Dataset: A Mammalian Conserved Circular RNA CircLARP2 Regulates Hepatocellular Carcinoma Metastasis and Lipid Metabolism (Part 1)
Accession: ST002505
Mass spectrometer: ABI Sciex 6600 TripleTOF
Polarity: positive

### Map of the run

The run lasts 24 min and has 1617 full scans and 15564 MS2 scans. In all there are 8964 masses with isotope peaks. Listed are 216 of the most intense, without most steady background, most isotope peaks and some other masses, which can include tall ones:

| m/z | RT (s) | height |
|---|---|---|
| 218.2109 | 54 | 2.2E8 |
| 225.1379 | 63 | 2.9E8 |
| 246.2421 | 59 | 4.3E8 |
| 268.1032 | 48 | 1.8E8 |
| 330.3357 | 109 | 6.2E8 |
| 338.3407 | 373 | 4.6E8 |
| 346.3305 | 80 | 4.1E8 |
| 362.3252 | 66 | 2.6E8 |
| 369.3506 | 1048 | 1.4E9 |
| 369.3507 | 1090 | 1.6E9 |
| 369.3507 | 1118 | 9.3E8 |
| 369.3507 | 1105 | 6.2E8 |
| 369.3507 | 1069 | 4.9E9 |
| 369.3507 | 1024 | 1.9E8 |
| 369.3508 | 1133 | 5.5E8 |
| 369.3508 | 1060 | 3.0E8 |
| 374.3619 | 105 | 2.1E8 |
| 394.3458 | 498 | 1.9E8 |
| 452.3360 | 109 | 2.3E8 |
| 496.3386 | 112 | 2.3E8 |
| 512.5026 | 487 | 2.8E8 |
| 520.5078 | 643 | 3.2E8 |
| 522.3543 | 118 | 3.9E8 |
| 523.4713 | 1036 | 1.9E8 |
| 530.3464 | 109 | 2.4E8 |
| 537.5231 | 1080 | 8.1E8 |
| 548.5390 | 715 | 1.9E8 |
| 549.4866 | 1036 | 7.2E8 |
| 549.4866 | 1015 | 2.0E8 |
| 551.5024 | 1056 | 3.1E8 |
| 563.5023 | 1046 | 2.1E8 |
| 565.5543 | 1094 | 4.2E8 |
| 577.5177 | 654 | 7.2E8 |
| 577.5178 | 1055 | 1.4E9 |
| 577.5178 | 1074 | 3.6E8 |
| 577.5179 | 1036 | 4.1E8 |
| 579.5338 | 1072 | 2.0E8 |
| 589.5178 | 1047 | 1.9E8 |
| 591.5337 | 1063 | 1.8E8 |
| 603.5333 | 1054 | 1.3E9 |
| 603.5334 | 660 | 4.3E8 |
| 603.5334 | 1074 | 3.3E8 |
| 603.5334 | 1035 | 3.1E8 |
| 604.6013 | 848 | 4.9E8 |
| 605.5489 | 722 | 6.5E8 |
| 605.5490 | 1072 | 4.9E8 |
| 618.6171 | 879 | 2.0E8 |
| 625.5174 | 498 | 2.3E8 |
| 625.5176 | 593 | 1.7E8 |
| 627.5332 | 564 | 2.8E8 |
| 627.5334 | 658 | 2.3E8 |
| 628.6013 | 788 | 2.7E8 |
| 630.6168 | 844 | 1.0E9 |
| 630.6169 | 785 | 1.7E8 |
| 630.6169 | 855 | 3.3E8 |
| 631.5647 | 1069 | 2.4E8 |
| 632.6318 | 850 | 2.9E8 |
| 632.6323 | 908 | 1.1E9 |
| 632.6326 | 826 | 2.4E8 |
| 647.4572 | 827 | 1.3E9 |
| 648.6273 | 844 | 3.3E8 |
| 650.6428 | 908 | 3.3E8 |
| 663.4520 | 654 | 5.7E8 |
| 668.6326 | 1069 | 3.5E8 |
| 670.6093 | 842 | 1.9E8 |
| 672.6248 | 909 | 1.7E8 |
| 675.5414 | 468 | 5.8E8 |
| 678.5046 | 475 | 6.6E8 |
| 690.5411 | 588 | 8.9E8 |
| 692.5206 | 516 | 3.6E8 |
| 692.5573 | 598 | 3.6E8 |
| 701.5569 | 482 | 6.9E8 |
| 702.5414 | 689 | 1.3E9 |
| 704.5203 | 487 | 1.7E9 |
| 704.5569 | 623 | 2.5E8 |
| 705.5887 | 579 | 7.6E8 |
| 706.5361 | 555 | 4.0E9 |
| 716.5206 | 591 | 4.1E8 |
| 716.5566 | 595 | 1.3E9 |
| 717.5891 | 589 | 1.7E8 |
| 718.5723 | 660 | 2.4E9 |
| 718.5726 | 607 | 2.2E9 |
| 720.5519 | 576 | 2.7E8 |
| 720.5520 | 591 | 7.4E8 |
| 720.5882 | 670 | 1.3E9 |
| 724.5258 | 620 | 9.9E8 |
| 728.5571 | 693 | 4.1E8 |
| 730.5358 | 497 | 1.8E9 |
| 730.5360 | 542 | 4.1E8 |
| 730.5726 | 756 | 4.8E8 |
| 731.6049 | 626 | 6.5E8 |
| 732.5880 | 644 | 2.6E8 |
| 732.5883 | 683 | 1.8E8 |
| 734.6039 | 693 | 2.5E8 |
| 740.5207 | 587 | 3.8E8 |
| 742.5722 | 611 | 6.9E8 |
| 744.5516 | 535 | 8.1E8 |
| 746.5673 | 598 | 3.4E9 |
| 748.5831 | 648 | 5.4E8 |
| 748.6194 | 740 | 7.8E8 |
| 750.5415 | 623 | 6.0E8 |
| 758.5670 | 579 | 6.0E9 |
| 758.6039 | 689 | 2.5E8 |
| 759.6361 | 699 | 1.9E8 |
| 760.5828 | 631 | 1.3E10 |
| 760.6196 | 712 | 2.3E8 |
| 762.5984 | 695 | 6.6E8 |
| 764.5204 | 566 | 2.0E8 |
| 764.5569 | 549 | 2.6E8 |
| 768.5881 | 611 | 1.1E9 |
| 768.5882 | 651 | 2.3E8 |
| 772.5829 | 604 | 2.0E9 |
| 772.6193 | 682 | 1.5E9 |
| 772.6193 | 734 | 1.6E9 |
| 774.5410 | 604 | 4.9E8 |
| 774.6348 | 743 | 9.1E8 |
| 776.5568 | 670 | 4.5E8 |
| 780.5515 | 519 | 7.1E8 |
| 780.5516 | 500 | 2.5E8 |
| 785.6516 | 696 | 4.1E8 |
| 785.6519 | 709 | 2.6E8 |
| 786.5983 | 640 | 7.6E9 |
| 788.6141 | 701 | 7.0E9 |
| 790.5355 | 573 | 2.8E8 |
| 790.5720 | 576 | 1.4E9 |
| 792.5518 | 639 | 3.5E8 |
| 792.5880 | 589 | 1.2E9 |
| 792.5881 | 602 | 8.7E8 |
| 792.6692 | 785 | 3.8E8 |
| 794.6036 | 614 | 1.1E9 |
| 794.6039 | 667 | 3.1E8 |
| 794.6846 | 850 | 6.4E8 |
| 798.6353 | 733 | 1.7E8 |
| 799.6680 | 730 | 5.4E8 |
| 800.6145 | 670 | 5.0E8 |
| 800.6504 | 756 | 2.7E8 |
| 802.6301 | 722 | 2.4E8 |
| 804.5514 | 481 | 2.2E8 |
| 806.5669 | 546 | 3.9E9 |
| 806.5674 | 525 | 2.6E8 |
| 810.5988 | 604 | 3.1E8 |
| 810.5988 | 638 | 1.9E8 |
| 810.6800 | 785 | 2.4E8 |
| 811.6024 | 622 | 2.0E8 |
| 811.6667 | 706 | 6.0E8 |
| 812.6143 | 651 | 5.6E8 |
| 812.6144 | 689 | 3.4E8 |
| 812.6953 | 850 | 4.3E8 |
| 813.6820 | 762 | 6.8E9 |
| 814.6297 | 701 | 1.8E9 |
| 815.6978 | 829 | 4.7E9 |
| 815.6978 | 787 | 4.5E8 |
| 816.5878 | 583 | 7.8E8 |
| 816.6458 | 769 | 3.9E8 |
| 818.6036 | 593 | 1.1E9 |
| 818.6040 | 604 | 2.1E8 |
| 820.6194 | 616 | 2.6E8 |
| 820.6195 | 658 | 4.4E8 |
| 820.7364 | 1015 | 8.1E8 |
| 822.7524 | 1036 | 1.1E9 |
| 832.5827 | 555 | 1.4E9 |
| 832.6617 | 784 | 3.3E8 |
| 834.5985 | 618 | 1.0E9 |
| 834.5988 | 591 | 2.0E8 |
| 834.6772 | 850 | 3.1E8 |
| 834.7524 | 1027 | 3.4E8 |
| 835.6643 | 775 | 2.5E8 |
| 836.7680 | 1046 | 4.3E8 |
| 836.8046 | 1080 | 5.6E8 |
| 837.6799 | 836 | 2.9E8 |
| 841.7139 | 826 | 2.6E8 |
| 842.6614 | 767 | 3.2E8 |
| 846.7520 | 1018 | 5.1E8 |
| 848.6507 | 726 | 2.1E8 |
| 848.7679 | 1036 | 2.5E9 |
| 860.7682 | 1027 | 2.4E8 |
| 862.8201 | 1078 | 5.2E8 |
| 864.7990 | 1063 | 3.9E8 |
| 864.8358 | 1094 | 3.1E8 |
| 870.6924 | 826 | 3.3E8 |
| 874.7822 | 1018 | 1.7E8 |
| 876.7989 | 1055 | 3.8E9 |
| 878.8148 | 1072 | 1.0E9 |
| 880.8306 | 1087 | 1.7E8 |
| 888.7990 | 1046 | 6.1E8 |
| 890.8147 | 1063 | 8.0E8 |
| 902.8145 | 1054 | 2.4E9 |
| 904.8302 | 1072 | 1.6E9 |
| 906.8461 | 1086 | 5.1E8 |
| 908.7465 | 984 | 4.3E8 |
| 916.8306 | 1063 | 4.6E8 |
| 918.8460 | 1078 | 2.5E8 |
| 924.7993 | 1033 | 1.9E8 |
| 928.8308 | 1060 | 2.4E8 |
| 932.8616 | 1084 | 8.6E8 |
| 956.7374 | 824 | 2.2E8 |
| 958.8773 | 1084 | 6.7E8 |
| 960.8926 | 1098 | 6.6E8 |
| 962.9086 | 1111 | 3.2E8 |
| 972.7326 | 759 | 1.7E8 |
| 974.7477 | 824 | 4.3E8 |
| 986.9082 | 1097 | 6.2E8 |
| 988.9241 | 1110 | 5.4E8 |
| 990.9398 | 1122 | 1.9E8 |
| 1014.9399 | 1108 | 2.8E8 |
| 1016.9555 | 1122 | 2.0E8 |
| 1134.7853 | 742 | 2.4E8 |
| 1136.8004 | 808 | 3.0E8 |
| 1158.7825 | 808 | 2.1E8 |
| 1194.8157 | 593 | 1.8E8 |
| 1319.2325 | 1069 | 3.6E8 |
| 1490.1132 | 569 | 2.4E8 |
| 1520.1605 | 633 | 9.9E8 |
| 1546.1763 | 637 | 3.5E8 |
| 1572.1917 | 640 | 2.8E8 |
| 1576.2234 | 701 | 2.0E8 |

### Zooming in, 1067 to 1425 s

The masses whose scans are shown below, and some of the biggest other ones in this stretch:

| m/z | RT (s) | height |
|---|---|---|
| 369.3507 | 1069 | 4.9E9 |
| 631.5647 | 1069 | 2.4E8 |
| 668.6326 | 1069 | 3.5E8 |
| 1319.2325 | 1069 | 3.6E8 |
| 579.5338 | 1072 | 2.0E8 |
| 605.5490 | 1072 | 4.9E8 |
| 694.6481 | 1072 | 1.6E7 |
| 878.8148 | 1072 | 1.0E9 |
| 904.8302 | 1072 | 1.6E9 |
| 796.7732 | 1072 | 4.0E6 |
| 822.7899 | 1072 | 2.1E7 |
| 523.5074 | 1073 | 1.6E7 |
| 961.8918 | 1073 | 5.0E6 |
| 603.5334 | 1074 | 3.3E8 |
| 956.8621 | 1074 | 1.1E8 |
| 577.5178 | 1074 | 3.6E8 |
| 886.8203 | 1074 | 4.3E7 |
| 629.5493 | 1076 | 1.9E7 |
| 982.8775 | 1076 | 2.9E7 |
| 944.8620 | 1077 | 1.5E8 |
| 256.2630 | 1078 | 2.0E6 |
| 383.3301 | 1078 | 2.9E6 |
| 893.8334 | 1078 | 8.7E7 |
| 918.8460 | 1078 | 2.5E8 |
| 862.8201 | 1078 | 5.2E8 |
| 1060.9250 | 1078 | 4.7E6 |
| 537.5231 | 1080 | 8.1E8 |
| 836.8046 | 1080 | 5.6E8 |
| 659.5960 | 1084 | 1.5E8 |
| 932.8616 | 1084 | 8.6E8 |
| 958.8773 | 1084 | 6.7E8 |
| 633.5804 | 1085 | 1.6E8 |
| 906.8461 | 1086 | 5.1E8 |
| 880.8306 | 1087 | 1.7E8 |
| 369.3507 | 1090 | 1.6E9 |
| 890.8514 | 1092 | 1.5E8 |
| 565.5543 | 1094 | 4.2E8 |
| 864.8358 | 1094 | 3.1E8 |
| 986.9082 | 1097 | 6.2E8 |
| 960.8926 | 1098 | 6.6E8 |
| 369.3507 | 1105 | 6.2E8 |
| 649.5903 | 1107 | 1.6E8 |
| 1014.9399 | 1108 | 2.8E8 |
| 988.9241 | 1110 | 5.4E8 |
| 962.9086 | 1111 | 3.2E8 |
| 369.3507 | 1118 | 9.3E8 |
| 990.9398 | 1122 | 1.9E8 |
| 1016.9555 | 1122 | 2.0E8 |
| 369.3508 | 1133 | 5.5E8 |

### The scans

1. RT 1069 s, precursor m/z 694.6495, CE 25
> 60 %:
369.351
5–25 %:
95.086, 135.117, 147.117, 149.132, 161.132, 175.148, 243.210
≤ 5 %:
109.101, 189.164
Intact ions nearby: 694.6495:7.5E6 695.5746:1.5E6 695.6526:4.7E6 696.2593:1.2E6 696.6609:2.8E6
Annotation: [M+NH4]+ of CE 20:2, C47H80O2 (rule-based lipid annotation).

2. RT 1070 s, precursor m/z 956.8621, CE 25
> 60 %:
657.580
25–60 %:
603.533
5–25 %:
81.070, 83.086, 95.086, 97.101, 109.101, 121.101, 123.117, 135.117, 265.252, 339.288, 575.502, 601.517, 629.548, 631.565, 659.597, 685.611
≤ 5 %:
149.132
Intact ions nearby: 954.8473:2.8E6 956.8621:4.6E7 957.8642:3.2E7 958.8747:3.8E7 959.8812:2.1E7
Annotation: Lipid: TG 58:4 (C61H110O6, [M+NH4]+). Only the total of carbons and double bonds is known.

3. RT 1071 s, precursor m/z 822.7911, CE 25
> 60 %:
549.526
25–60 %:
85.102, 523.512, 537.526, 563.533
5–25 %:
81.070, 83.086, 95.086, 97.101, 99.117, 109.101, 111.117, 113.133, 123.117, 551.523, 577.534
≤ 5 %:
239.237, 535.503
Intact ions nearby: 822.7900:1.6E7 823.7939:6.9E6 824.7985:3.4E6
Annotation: Assigned product ions: 549.526 C36H69O3+, 97.101 C7H13+, 85.102 C6H13+. Tentative composition C52H104NO5+.

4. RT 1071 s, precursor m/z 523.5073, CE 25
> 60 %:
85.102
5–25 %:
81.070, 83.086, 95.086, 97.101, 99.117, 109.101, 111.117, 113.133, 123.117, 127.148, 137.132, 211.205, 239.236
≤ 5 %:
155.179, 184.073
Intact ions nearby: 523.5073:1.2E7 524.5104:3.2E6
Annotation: Tentative composition C34H67O3+. (p = 0.77)

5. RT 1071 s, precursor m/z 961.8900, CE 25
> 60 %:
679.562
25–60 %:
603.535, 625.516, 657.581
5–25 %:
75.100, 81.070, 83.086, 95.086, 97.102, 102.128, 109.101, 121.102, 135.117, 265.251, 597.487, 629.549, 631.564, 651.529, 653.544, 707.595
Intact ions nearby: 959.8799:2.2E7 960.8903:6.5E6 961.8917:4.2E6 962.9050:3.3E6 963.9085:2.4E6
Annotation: Tentative composition C60H117N2O6+. Another ion of the same compound would help confirm this. (p = 0.51)

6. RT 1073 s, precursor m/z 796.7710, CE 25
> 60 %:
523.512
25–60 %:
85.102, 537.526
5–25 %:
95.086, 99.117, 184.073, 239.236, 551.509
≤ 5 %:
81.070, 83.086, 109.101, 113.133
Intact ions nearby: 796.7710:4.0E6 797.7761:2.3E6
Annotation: Ion formula C50H102NO5+; adduct and structure open.

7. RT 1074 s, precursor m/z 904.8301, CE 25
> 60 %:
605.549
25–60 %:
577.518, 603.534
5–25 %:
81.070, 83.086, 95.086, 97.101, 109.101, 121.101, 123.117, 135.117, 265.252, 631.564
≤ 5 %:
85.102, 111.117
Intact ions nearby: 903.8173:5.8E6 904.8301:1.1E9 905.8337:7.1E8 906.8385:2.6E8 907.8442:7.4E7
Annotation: triacylglycerol; TG 54:2; C57H106O6; [M+NH4]+.

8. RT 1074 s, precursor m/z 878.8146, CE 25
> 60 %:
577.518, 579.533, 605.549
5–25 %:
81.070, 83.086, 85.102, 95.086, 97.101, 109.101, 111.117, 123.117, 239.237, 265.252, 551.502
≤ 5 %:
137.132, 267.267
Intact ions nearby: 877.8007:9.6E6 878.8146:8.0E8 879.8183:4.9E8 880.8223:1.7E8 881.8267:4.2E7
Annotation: triacylglycerol; TG 52:1; C55H104O6; [M+NH4]+. Sum composition; the individual chains are not resolved.

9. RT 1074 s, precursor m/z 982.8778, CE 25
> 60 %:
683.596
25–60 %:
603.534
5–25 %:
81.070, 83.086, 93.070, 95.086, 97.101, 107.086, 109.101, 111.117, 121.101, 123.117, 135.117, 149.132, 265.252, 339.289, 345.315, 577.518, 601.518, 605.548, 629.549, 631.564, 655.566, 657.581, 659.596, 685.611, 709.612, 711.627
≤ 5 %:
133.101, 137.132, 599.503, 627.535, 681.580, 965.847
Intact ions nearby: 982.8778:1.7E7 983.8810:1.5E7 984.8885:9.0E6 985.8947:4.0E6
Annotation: [M+NH4]+ of TG 60:5, C63H112O6 (rule-based lipid annotation).

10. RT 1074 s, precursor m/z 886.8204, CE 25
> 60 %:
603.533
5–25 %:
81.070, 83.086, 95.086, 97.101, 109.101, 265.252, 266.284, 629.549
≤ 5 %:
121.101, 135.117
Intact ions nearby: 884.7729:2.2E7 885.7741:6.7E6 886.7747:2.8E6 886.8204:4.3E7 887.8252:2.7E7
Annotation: Tentative composition C57H108NO5+.

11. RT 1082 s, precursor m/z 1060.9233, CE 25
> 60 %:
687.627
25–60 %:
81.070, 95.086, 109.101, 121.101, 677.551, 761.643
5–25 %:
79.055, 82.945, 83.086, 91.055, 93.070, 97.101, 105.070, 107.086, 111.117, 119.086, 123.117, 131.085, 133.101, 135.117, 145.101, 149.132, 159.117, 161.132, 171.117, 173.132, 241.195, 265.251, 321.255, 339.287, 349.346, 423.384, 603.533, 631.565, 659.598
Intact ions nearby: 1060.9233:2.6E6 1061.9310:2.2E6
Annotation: Likely formula C69H118O6 ([M+NH4]+, ion C69H122NO6+). (p = 0.88) Likely class: Glycerolipids.

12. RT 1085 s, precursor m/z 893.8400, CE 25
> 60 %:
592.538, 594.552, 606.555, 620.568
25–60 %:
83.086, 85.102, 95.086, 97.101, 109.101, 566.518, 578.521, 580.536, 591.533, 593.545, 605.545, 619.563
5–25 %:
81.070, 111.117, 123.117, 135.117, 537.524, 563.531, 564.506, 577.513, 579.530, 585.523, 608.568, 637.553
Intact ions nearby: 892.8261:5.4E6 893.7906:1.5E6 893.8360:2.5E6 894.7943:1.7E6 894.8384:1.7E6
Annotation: Fragments with one fitting formula: 109.101 C8H13+, 97.101 C7H13+, 95.086 C7H11+, 85.102 C6H13+, 83.086 C6H11+.

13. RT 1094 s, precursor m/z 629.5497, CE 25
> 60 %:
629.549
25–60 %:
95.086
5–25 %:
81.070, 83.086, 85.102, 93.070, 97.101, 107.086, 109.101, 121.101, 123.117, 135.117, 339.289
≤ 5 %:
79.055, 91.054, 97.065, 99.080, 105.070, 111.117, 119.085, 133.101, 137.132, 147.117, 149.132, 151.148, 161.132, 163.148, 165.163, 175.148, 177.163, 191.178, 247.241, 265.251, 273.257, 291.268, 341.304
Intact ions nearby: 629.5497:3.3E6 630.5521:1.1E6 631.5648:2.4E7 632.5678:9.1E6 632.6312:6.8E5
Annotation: Tentative composition C41H73O4+.

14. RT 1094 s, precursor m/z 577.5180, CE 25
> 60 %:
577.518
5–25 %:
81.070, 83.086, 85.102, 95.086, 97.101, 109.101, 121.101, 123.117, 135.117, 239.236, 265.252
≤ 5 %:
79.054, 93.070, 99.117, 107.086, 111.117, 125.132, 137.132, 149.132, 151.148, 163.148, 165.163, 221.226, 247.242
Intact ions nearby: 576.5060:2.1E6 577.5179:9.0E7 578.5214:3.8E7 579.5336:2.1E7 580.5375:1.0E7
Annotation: Ion formula C37H69O4+; adduct and structure open. (p = 1.00) Likely class: Glycerolipids.

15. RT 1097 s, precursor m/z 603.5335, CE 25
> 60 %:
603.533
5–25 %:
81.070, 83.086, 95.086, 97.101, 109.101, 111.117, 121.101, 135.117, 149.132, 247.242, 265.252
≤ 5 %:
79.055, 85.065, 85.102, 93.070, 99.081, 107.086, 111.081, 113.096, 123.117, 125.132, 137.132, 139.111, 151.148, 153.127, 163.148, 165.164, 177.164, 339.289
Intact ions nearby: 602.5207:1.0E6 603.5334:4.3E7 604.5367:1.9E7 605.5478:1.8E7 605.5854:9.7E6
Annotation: Ion formula C39H71O4+; adduct and structure open. (p = 1.00) Likely class: Glycerolipids.

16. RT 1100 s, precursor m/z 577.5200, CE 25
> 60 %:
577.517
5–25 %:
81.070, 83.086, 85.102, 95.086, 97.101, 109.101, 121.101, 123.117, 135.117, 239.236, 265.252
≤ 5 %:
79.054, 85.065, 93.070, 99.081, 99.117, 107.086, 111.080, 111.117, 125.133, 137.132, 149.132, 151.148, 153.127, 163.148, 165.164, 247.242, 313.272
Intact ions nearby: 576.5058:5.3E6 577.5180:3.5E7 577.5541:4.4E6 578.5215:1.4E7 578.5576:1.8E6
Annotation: Ion formula C37H69O4+; adduct and structure open. (p = 1.00) Likely class: Glycerolipids.

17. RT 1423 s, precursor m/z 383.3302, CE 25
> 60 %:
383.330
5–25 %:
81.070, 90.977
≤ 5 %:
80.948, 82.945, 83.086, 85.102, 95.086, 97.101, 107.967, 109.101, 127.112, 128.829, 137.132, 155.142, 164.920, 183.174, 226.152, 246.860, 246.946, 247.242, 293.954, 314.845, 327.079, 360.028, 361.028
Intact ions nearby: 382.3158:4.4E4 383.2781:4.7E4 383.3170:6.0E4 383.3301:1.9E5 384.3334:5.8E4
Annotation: Tentative composition C27H43O+. This spectrum alone may not be enough to confirm it.

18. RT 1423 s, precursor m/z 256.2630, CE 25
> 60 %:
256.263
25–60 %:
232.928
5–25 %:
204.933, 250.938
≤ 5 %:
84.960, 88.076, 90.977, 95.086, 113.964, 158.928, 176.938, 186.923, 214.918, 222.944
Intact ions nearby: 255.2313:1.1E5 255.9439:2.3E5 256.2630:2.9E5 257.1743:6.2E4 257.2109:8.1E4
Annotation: Ion formula C16H34NO+; adduct and structure open. Another ion of the same compound would help confirm this.

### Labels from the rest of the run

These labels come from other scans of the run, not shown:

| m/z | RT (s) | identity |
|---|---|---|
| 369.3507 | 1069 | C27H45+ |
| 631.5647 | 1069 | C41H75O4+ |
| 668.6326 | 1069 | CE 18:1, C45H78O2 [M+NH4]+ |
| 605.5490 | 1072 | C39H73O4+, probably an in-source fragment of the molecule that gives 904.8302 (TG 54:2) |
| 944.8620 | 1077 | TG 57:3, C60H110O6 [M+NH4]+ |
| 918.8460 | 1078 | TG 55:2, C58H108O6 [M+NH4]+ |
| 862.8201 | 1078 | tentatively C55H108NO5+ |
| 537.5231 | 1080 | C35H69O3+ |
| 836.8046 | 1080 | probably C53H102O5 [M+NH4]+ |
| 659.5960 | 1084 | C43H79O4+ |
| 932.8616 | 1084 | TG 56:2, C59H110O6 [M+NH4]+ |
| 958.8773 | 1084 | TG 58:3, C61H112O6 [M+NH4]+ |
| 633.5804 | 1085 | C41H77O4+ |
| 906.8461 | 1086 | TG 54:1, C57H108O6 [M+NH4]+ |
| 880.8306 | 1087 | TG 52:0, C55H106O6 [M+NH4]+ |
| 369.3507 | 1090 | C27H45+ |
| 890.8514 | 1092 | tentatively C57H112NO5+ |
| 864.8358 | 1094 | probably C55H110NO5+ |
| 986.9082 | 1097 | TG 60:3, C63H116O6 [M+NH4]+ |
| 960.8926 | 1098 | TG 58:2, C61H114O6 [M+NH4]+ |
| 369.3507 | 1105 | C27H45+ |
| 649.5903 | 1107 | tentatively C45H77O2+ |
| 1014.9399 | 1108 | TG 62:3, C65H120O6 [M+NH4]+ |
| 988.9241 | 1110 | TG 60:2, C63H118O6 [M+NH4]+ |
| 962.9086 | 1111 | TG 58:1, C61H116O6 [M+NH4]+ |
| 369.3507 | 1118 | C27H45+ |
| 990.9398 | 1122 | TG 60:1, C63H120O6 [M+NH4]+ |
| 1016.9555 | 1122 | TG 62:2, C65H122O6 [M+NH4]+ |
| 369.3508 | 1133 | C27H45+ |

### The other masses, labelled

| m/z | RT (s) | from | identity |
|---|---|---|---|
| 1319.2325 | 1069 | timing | probably [2M+NH4]+ of the molecule that gives 668.6326 (CE 18:1) |
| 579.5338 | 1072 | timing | probably an in-source fragment of the molecule that gives 878.8148 (TG 52:1) |
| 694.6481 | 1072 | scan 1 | CE 20:2, C47H80O2 [M+NH4]+ |
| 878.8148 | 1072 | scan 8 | TG 52:1, C55H104O6 [M+NH4]+ |
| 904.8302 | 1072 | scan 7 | TG 54:2, C57H106O6 [M+NH4]+ |
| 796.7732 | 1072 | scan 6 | probably C50H102NO5+ |
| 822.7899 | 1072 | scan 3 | tentatively C52H104NO5+ |
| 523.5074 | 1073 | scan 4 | tentatively C34H67O3+ |
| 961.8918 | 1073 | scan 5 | tentatively C60H117N2O6+ |
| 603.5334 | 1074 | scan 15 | C39H71O4+ |
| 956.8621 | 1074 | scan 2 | TG 58:4, C61H110O6 [M+NH4]+ |
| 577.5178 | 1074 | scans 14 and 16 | C37H69O4+ |
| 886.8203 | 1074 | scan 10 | tentatively C57H108NO5+ |
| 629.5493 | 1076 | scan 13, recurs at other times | tentatively C41H73O4+ (perhaps background, or a peak's tail) |
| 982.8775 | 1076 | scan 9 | TG 60:5, C63H112O6 [M+NH4]+ |
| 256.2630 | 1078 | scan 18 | probably C16H34NO+ |
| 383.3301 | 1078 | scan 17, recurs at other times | tentatively C27H43O+ (perhaps background, or a peak's tail) |
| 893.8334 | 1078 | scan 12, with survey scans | probably an isotope peak of 892.8285 |
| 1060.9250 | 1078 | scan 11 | probably C69H118O6 [M+NH4]+ |
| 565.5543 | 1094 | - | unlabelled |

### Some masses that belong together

- At 1069 s, 2 masses probably come from one molecule, CE 18:1 (C45H78O2): 668.6326 [M+NH4]+ and 1319.2325 [2M+NH4]+.
- At 1072 s, 2 masses probably come from one molecule, TG 54:2 (C57H106O6): 904.8302 [M+NH4]+ and 605.5490 fragment.
- At 1072 s, 2 masses probably come from one molecule, TG 52:1 (C55H104O6): 878.8148 [M+NH4]+ and 579.5338 fragment.